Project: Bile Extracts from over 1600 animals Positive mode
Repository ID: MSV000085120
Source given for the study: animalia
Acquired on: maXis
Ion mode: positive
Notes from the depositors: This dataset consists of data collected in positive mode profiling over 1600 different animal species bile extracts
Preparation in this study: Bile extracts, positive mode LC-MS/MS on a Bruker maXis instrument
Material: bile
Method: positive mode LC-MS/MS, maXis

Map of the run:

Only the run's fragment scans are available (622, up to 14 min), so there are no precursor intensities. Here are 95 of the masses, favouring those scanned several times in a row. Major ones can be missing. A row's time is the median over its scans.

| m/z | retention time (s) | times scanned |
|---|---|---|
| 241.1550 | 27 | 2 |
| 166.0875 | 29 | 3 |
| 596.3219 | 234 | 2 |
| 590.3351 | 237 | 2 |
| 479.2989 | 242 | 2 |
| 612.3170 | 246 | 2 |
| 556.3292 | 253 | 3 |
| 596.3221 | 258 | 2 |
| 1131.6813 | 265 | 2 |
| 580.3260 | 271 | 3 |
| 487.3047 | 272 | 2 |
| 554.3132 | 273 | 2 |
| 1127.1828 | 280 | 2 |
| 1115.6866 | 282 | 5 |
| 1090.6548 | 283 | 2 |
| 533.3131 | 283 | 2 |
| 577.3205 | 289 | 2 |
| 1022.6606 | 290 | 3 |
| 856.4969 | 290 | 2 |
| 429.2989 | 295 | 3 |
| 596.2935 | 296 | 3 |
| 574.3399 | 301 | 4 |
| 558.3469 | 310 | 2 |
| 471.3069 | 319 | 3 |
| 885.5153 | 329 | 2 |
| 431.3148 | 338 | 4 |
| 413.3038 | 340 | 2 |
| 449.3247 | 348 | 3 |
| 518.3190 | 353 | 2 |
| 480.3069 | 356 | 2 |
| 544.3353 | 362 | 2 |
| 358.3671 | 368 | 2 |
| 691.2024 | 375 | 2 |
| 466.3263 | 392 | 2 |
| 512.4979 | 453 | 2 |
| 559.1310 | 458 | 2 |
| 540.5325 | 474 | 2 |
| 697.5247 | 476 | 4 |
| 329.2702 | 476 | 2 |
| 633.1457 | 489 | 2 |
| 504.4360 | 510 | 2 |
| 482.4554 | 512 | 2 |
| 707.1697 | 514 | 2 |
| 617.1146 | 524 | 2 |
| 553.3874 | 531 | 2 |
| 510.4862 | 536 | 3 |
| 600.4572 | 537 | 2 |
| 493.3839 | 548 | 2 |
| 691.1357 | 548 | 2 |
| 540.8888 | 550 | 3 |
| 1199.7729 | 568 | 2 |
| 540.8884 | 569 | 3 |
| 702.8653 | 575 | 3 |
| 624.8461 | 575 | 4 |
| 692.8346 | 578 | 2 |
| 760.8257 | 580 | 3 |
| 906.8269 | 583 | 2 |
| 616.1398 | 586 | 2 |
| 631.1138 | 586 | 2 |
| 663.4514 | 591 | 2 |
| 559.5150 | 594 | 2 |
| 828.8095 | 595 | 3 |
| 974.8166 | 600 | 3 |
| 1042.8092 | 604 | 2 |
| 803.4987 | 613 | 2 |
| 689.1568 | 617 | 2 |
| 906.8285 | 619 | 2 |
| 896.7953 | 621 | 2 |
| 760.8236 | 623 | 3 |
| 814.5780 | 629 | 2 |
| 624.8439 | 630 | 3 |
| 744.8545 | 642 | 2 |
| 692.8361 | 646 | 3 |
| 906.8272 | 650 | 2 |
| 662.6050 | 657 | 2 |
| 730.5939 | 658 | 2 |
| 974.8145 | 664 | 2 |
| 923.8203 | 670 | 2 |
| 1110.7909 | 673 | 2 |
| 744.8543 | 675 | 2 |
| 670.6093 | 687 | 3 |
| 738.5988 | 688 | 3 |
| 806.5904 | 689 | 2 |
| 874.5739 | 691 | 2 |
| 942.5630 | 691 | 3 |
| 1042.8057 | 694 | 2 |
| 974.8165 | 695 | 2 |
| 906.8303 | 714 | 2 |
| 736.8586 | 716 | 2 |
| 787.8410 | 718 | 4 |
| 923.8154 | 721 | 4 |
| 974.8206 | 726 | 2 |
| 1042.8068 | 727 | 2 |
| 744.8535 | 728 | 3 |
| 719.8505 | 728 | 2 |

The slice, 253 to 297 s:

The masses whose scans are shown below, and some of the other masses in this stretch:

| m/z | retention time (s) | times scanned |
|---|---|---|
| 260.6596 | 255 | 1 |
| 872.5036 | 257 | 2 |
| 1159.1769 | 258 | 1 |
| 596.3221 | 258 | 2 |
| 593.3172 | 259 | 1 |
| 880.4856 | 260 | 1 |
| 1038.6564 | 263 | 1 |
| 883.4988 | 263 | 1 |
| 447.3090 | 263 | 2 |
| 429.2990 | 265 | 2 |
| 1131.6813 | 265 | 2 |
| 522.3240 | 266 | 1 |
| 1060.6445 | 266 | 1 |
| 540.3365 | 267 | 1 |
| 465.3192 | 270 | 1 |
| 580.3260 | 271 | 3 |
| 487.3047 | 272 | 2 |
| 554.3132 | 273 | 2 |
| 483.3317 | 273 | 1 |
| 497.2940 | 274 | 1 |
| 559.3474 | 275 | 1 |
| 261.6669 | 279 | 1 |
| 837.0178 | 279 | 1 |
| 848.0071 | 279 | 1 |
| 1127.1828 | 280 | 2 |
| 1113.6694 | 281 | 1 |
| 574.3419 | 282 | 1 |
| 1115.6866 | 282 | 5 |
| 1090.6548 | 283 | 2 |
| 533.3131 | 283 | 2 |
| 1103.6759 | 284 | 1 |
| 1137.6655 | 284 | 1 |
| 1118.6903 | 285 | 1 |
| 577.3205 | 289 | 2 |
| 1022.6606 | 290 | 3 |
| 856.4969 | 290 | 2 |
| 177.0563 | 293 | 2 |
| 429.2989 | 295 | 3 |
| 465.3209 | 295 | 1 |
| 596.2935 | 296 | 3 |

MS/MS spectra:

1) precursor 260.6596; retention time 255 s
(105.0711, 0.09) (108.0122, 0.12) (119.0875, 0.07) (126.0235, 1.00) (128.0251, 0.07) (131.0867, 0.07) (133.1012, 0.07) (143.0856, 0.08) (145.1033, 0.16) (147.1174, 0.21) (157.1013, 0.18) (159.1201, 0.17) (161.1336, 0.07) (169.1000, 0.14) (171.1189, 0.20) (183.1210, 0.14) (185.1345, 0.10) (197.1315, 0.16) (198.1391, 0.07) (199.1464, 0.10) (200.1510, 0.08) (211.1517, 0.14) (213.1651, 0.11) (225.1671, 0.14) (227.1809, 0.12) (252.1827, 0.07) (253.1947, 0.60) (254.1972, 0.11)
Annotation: Not annotated.

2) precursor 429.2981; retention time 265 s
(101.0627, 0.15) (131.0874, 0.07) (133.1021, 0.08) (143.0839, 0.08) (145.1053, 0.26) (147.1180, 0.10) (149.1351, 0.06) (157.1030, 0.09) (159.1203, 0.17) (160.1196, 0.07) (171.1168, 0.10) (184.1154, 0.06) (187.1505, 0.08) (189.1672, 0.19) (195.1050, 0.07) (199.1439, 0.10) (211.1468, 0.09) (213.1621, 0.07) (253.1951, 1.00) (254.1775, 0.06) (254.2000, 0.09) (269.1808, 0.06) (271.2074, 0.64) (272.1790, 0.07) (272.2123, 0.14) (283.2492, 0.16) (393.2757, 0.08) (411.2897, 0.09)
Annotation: Best ion formula, uncertain: C27H41O4+. Another ion of the same compound would help confirm this.
Annotated peaks:
133.1021 C10H13+
143.0839 C11H11+
147.1180 C11H15+
171.1168 C13H15+
211.1468 C16H19+
213.1621 C16H21+
253.1951 C19H25+
271.2074 C19H27O+
393.2757 C27H37O2+ loss of 2 H2O
411.2897 C27H39O3+ loss of H2O

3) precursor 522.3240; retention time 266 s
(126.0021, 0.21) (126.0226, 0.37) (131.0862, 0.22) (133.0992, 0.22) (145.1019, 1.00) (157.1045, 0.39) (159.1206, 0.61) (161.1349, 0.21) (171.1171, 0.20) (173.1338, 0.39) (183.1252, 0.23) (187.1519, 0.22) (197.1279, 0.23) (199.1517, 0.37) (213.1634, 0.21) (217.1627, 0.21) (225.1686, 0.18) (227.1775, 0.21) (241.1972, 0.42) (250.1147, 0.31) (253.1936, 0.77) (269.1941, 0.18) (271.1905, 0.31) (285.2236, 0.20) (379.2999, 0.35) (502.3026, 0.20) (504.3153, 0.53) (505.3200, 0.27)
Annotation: Likely formula C29H51NO7S ([M+H-2H2O]+, ion C29H48NO5S+).
Annotated peaks:
126.0021 C5H4NOS+
126.0226 C2H8NO3S+
131.0862 C10H11+
145.1019 C11H13+
157.1045 C9H17S+
159.1206 C9H19S+
161.1349 C9H21S+
171.1171 C13H15+
173.1338 C13H17+
187.1519 C11H23S+
199.1517 C12H23S+
213.1634 C16H21+
217.1627 C12H25OS+
225.1686 C14H25S+
227.1775 C17H23+
241.1972 C15H29S+
253.1936 C19H25+
269.1941 C16H29OS+
271.1905 C15H27O4+
504.3153 C29H46NO4S+ loss of H2O
Ranked candidates for C29H51NO7S [M+H-2H2O]+:
CC(CCCC(C)C1CCC2C3C(O)CC4CC(O)CCC4(C)C3CC(O)C12C)C(=O)NCCS(=O)(=O)O (45%)
something else (55%)

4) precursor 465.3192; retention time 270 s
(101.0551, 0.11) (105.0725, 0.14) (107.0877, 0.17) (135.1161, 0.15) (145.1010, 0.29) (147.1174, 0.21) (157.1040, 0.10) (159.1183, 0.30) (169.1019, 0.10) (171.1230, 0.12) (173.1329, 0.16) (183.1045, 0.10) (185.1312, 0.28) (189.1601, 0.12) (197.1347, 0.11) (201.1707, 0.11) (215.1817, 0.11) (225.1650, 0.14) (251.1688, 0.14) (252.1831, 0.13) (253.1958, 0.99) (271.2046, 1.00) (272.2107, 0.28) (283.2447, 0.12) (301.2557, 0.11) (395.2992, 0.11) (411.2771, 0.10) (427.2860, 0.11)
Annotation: Best ion formula, uncertain: C27H45O6+.
Annotated peaks:
135.1161 C10H15+
145.1010 C11H13+
147.1174 C11H15+
169.1019 C13H13+
173.1329 C13H17+
185.1312 C14H17+
225.1650 C17H21+
253.1958 C19H25+
271.2046 C19H27O+
411.2771 C23H39O6+ loss of C4H6
Ranked candidates for C27H44O6 [M+H]+:
CC1COC2(OC3CC4C5CC(O)C6CC(O)CCC6(C)C5CCC4(C)C3C2C)C(O)C1O (15%)
something else (85%)

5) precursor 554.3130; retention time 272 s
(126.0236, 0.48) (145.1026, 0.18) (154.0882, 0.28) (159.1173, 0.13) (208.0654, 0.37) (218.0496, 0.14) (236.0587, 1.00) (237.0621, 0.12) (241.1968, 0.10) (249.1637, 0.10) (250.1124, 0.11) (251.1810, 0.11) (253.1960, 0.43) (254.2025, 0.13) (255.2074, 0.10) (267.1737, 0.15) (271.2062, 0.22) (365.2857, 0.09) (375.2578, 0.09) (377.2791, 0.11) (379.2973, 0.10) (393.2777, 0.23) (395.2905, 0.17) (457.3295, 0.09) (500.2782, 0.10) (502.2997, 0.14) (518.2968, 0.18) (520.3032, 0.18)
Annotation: The ion is C29H48NO7S+. Likely class: Steroids and steroid derivatives. This scan alone may not settle the call.
Annotated peaks:
159.1173 C12H15+
208.0654 C7H14NO4S+
218.0496 C8H12NO4S+
236.0587 C8H14NO5S+
249.1637 C19H21+
250.1124 C10H20NO4S+
267.1737 C19H23O+
375.2578 C20H39O4S+
379.2973 C27H39O+
395.2905 C27H39O2+
457.3295 C29H45O4+ loss of H3NO3S
518.2968 C29H44NO5S+ loss of 2 H2O

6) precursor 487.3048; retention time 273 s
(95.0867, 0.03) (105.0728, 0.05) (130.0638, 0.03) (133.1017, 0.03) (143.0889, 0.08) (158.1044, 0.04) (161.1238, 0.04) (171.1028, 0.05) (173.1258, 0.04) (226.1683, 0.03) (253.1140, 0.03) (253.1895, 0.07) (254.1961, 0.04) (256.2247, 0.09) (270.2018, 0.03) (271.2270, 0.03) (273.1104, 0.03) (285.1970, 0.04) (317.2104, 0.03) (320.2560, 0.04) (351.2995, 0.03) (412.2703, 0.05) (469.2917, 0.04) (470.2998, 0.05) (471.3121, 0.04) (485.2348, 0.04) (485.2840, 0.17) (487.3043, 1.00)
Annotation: Best ion formula, uncertain: C27H44NaO6+. Another ion of the same compound would help confirm this.

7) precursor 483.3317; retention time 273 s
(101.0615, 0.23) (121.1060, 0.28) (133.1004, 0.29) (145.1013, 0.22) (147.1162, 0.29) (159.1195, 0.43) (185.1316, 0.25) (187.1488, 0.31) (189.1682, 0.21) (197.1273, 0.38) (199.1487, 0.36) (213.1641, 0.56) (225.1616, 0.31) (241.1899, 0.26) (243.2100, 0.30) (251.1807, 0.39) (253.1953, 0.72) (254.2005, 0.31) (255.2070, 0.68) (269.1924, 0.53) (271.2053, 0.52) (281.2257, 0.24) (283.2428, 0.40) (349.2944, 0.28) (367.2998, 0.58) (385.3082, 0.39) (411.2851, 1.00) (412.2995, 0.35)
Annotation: Best ion formula, uncertain: C27H47O7+. Likely class: Steroids and steroid derivatives.
Annotated peaks:
133.1004 C10H13+
145.1013 C11H13+
147.1162 C11H15+
185.1316 C14H17+
187.1488 C14H19+
199.1487 C15H19+
213.1641 C16H21+
225.1616 C17H21+
243.2100 C18H27+
251.1807 C19H23+
253.1953 C19H25+
349.2944 C19H41O5+
367.2998 C26H39O+
385.3082 C26H41O2+
411.2851 C27H39O3+

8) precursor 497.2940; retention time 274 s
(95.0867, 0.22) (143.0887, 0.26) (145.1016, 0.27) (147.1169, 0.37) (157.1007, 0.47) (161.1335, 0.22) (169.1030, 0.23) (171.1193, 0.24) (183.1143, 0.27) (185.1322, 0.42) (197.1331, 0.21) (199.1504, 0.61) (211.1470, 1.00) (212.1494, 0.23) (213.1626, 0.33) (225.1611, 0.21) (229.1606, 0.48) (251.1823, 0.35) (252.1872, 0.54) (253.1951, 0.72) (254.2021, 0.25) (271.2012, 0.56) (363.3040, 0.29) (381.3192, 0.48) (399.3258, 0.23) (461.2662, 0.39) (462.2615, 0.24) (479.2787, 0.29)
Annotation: Best ion formula, uncertain: C27H45O6S+.
Annotated peaks:
95.0867 C7H11+
143.0887 C8H15S+
145.1016 C11H13+
147.1169 C11H15+
157.1007 C12H13+
161.1335 C12H17+
169.1030 C10H17S+
171.1193 C10H19S+
185.1322 C14H17+
197.1331 C15H17+
199.1504 C12H23S+
211.1470 C16H19+
213.1626 C16H21+
251.1823 C16H27S+
253.1951 C19H25+
363.3040 C24H43S+
381.3192 C24H45OS+
399.3258 C27H43O2+ loss of H2O4S
479.2787 C27H43O5S+ loss of H2O

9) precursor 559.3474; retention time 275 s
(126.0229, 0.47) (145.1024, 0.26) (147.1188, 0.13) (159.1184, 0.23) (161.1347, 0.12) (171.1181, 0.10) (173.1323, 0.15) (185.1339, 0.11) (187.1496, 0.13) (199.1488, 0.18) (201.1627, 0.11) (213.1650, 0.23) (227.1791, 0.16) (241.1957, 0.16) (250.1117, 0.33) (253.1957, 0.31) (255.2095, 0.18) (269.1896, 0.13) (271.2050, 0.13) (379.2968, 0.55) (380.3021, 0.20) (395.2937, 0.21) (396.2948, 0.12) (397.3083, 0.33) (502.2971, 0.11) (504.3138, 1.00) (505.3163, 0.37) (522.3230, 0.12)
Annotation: Tentatively CC(CCCC(C)C1CCC2C3C(O)CC4CC(O)CCC4(C)C3CC(O)C12C)C(=O)NCCS(=O)(=O)O or a related isomer (C29H51NO7S, [M+H]+). The selected precursor is its M+1 isotope peak.

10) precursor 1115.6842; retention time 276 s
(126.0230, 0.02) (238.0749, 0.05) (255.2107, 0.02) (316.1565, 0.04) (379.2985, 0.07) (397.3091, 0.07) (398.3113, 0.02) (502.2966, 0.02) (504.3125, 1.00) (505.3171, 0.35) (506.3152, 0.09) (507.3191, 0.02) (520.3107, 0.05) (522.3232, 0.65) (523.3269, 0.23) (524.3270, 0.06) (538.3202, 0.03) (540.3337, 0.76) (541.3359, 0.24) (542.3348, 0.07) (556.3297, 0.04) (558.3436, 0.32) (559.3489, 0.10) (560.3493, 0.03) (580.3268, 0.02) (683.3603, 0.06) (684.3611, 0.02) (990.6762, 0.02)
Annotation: The ion is C58H103N2O14S2+. Much of the strong signal is not assigned to this ion.

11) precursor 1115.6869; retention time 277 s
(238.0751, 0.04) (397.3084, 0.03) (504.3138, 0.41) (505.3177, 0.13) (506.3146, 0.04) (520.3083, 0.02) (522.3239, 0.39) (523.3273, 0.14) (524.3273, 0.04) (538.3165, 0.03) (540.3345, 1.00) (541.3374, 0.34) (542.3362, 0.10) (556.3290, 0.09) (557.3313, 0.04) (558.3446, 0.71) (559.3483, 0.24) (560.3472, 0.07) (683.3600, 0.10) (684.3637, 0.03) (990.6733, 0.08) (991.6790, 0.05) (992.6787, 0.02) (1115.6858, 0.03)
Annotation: Best ion formula, uncertain: C58H103N2O14S2+. Much of the strong signal is not assigned to this ion.

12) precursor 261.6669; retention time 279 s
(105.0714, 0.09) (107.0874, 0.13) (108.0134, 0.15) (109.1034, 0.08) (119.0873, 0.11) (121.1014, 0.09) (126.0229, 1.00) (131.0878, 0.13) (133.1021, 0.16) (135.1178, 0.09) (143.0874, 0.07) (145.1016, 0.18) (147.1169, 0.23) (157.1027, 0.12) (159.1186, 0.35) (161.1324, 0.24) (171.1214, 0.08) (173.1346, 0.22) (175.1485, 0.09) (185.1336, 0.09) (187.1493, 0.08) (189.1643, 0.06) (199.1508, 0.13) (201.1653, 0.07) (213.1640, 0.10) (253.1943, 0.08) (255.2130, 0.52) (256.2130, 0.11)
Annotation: Not annotated.

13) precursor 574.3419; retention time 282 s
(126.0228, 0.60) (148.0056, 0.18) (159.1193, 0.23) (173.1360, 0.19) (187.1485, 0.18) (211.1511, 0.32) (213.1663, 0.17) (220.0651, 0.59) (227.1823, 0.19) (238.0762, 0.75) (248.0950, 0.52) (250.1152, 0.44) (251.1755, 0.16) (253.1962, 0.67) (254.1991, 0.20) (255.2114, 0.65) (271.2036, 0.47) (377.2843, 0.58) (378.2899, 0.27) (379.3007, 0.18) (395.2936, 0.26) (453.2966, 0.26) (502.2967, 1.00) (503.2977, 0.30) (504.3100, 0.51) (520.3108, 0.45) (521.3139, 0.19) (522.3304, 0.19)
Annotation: Likely CC(CCC(O)C(C)C(=O)NCCS(=O)(=O)O)C1CCC2C3C(O)CC4CC(O)CCC4(C)C3CC(O)C12C or a close isomer (C29H51NO8S, [M+H]+).
Annotated peaks:
126.0228 C2H8NO3S+
148.0056 C4H6NO3S+
159.1193 C9H19S+
173.1360 C10H21S+
187.1485 C14H19+
211.1511 C13H23S+
213.1663 C13H25S+
220.0651 C8H14NO4S+
227.1823 C14H27S+
238.0762 C8H16NO5S+
248.0950 C10H18NO4S+
271.2036 C19H27O+
502.2967 C29H44NO4S+
520.3108 C29H46NO5S+ loss of 3 H2O

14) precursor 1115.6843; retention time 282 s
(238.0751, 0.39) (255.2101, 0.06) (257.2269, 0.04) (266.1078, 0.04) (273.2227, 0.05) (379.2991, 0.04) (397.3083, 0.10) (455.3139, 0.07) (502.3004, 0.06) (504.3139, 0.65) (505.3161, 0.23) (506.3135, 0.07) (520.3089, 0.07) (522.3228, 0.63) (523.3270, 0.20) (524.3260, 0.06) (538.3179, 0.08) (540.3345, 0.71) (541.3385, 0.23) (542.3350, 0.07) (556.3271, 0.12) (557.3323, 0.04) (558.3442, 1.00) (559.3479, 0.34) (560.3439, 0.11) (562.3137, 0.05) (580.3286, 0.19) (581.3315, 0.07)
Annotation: Best ion formula, uncertain: C58H103N2O14S2+. Much of the strong signal is not assigned to this ion.

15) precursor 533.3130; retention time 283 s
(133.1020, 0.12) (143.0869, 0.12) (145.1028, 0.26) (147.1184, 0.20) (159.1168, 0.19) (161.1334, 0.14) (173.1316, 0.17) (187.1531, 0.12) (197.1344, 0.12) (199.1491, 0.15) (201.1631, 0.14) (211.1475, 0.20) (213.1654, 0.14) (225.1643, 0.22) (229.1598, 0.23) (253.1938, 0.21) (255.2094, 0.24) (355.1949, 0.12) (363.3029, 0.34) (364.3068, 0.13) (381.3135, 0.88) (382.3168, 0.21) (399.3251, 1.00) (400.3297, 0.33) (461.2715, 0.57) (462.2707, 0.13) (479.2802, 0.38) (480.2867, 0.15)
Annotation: Tentatively 5b-Cyprinol sulfate, CC(CCCC(CO)COS(=O)(=O)O)C1CCC2C3C(O)CC4CC(O)CCC4(C)C3CC(O)C12C or a related isomer (C27H48O8S, [M+H]+).
Annotated peaks:
133.1020 C10H13+
145.1028 C8H17S+
159.1168 C12H15+
161.1334 C12H17+
173.1316 C13H17+
197.1344 C12H21S+
199.1491 C15H19+
201.1631 C15H21+
211.1475 C16H19+
225.1643 C17H21+
253.1938 C19H25+
255.2094 C19H27+
355.1949 C19H31O4S+
399.3251 C24H47O2S+
461.2715 C27H41O4S+
479.2802 C27H43O5S+ loss of 3 H2O

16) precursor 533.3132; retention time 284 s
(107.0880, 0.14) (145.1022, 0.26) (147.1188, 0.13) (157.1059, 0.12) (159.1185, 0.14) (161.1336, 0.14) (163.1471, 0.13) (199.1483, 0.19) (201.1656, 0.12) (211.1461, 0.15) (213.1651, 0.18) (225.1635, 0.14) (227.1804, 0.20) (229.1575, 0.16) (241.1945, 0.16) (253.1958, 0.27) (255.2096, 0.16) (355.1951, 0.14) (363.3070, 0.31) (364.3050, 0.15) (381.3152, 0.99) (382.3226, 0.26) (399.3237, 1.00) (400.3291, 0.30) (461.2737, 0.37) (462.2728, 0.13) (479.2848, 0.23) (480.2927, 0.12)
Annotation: The ion is C27H49O8S+.
Annotated peaks:
145.1022 C11H13+
147.1188 C8H19S+
157.1059 C9H17S+
159.1185 C9H19S+
161.1336 C12H17+
163.1471 C12H19+
199.1483 C15H19+
201.1656 C12H25S+
211.1461 C16H19+
225.1635 C17H21+
229.1575 C16H21O+
241.1945 C18H25+
255.2096 C19H27+
355.1951 C19H31O4S+
381.3152 C24H45OS+
461.2737 C27H41O4S+
479.2848 C27H43O5S+ loss of 3 H2O

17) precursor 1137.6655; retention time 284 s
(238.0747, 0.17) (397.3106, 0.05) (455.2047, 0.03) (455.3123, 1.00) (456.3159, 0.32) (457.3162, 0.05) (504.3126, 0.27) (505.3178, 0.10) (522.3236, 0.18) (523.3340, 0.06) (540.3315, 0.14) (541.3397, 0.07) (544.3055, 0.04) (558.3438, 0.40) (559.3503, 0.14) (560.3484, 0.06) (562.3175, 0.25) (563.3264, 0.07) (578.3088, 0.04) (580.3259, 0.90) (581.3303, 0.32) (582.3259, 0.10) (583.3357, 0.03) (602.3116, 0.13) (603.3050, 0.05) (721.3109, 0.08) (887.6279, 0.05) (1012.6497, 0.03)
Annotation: Best ion formula, uncertain: C58H102N2NaO14S2+. This scan alone may not settle the call. Much of the strong signal is not assigned to this ion.

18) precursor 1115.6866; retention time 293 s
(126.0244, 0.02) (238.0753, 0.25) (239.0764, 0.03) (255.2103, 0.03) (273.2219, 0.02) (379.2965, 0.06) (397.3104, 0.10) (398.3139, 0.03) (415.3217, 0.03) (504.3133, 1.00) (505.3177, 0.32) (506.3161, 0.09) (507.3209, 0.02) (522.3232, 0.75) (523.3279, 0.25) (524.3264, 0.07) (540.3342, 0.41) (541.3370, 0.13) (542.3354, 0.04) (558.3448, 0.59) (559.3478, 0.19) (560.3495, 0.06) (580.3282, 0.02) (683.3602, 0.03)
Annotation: The ion is C58H103N2O14S2+. Much of the strong signal is not assigned to this ion.

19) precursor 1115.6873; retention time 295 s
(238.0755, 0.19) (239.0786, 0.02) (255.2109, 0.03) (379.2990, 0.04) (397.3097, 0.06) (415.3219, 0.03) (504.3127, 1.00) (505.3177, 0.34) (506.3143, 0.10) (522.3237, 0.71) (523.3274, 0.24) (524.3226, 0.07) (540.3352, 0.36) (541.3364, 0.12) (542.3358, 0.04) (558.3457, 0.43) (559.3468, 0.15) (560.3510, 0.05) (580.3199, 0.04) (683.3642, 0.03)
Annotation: The ion is C58H103N2O14S2+. Much of the strong signal is not assigned to this ion.

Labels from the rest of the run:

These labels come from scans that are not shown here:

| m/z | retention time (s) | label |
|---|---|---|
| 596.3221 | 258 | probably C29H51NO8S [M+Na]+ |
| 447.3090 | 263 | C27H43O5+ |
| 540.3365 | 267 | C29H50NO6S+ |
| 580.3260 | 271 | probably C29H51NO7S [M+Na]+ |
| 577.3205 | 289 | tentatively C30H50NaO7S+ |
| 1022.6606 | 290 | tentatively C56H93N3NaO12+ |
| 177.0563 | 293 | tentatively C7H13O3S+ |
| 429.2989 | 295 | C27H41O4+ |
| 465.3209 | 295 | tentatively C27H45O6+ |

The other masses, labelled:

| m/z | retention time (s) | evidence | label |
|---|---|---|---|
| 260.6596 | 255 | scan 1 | unlabelled |
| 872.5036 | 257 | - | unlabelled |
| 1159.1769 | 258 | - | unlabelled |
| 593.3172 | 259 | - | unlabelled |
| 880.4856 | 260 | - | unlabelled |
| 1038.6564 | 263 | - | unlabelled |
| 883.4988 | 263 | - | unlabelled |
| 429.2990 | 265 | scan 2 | tentatively C27H41O4+ |
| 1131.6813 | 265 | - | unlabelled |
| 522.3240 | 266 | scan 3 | probably C29H51NO7S [M+H-2H2O]+ |
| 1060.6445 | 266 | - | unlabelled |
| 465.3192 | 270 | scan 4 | tentatively C27H45O6+ |
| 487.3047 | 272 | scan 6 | tentatively C27H44NaO6+ |
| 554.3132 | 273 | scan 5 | probably C29H48NO7S+ |
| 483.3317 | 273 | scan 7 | tentatively C27H47O7+ |
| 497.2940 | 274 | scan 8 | tentatively C27H45O6S+ |
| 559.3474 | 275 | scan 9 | perhaps an isotope peak of C29H52NO7S+ |
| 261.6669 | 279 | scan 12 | unlabelled |
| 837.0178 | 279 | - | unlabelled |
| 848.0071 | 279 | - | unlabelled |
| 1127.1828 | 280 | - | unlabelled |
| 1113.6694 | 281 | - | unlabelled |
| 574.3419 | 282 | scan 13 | likely CC(CCC(O)C(C)C(=O)NCCS(=O)(=O)O)C1CCC2C3C(O)CC4CC(O)CCC4(C)C3CC(O)C12C or an isomer, C29H51NO8S [M+H]+ |
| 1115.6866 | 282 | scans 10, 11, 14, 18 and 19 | probably C58H103N2O14S2+ (the spectrum may be mixed) |
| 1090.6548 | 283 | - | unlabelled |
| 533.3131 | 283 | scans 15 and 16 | tentatively 5b-Cyprinol sulfate or an isomer, C27H48O8S [M+H]+ |
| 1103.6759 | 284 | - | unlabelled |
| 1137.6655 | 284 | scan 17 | tentatively C58H102N2NaO14S2+ (the spectrum may be mixed) |
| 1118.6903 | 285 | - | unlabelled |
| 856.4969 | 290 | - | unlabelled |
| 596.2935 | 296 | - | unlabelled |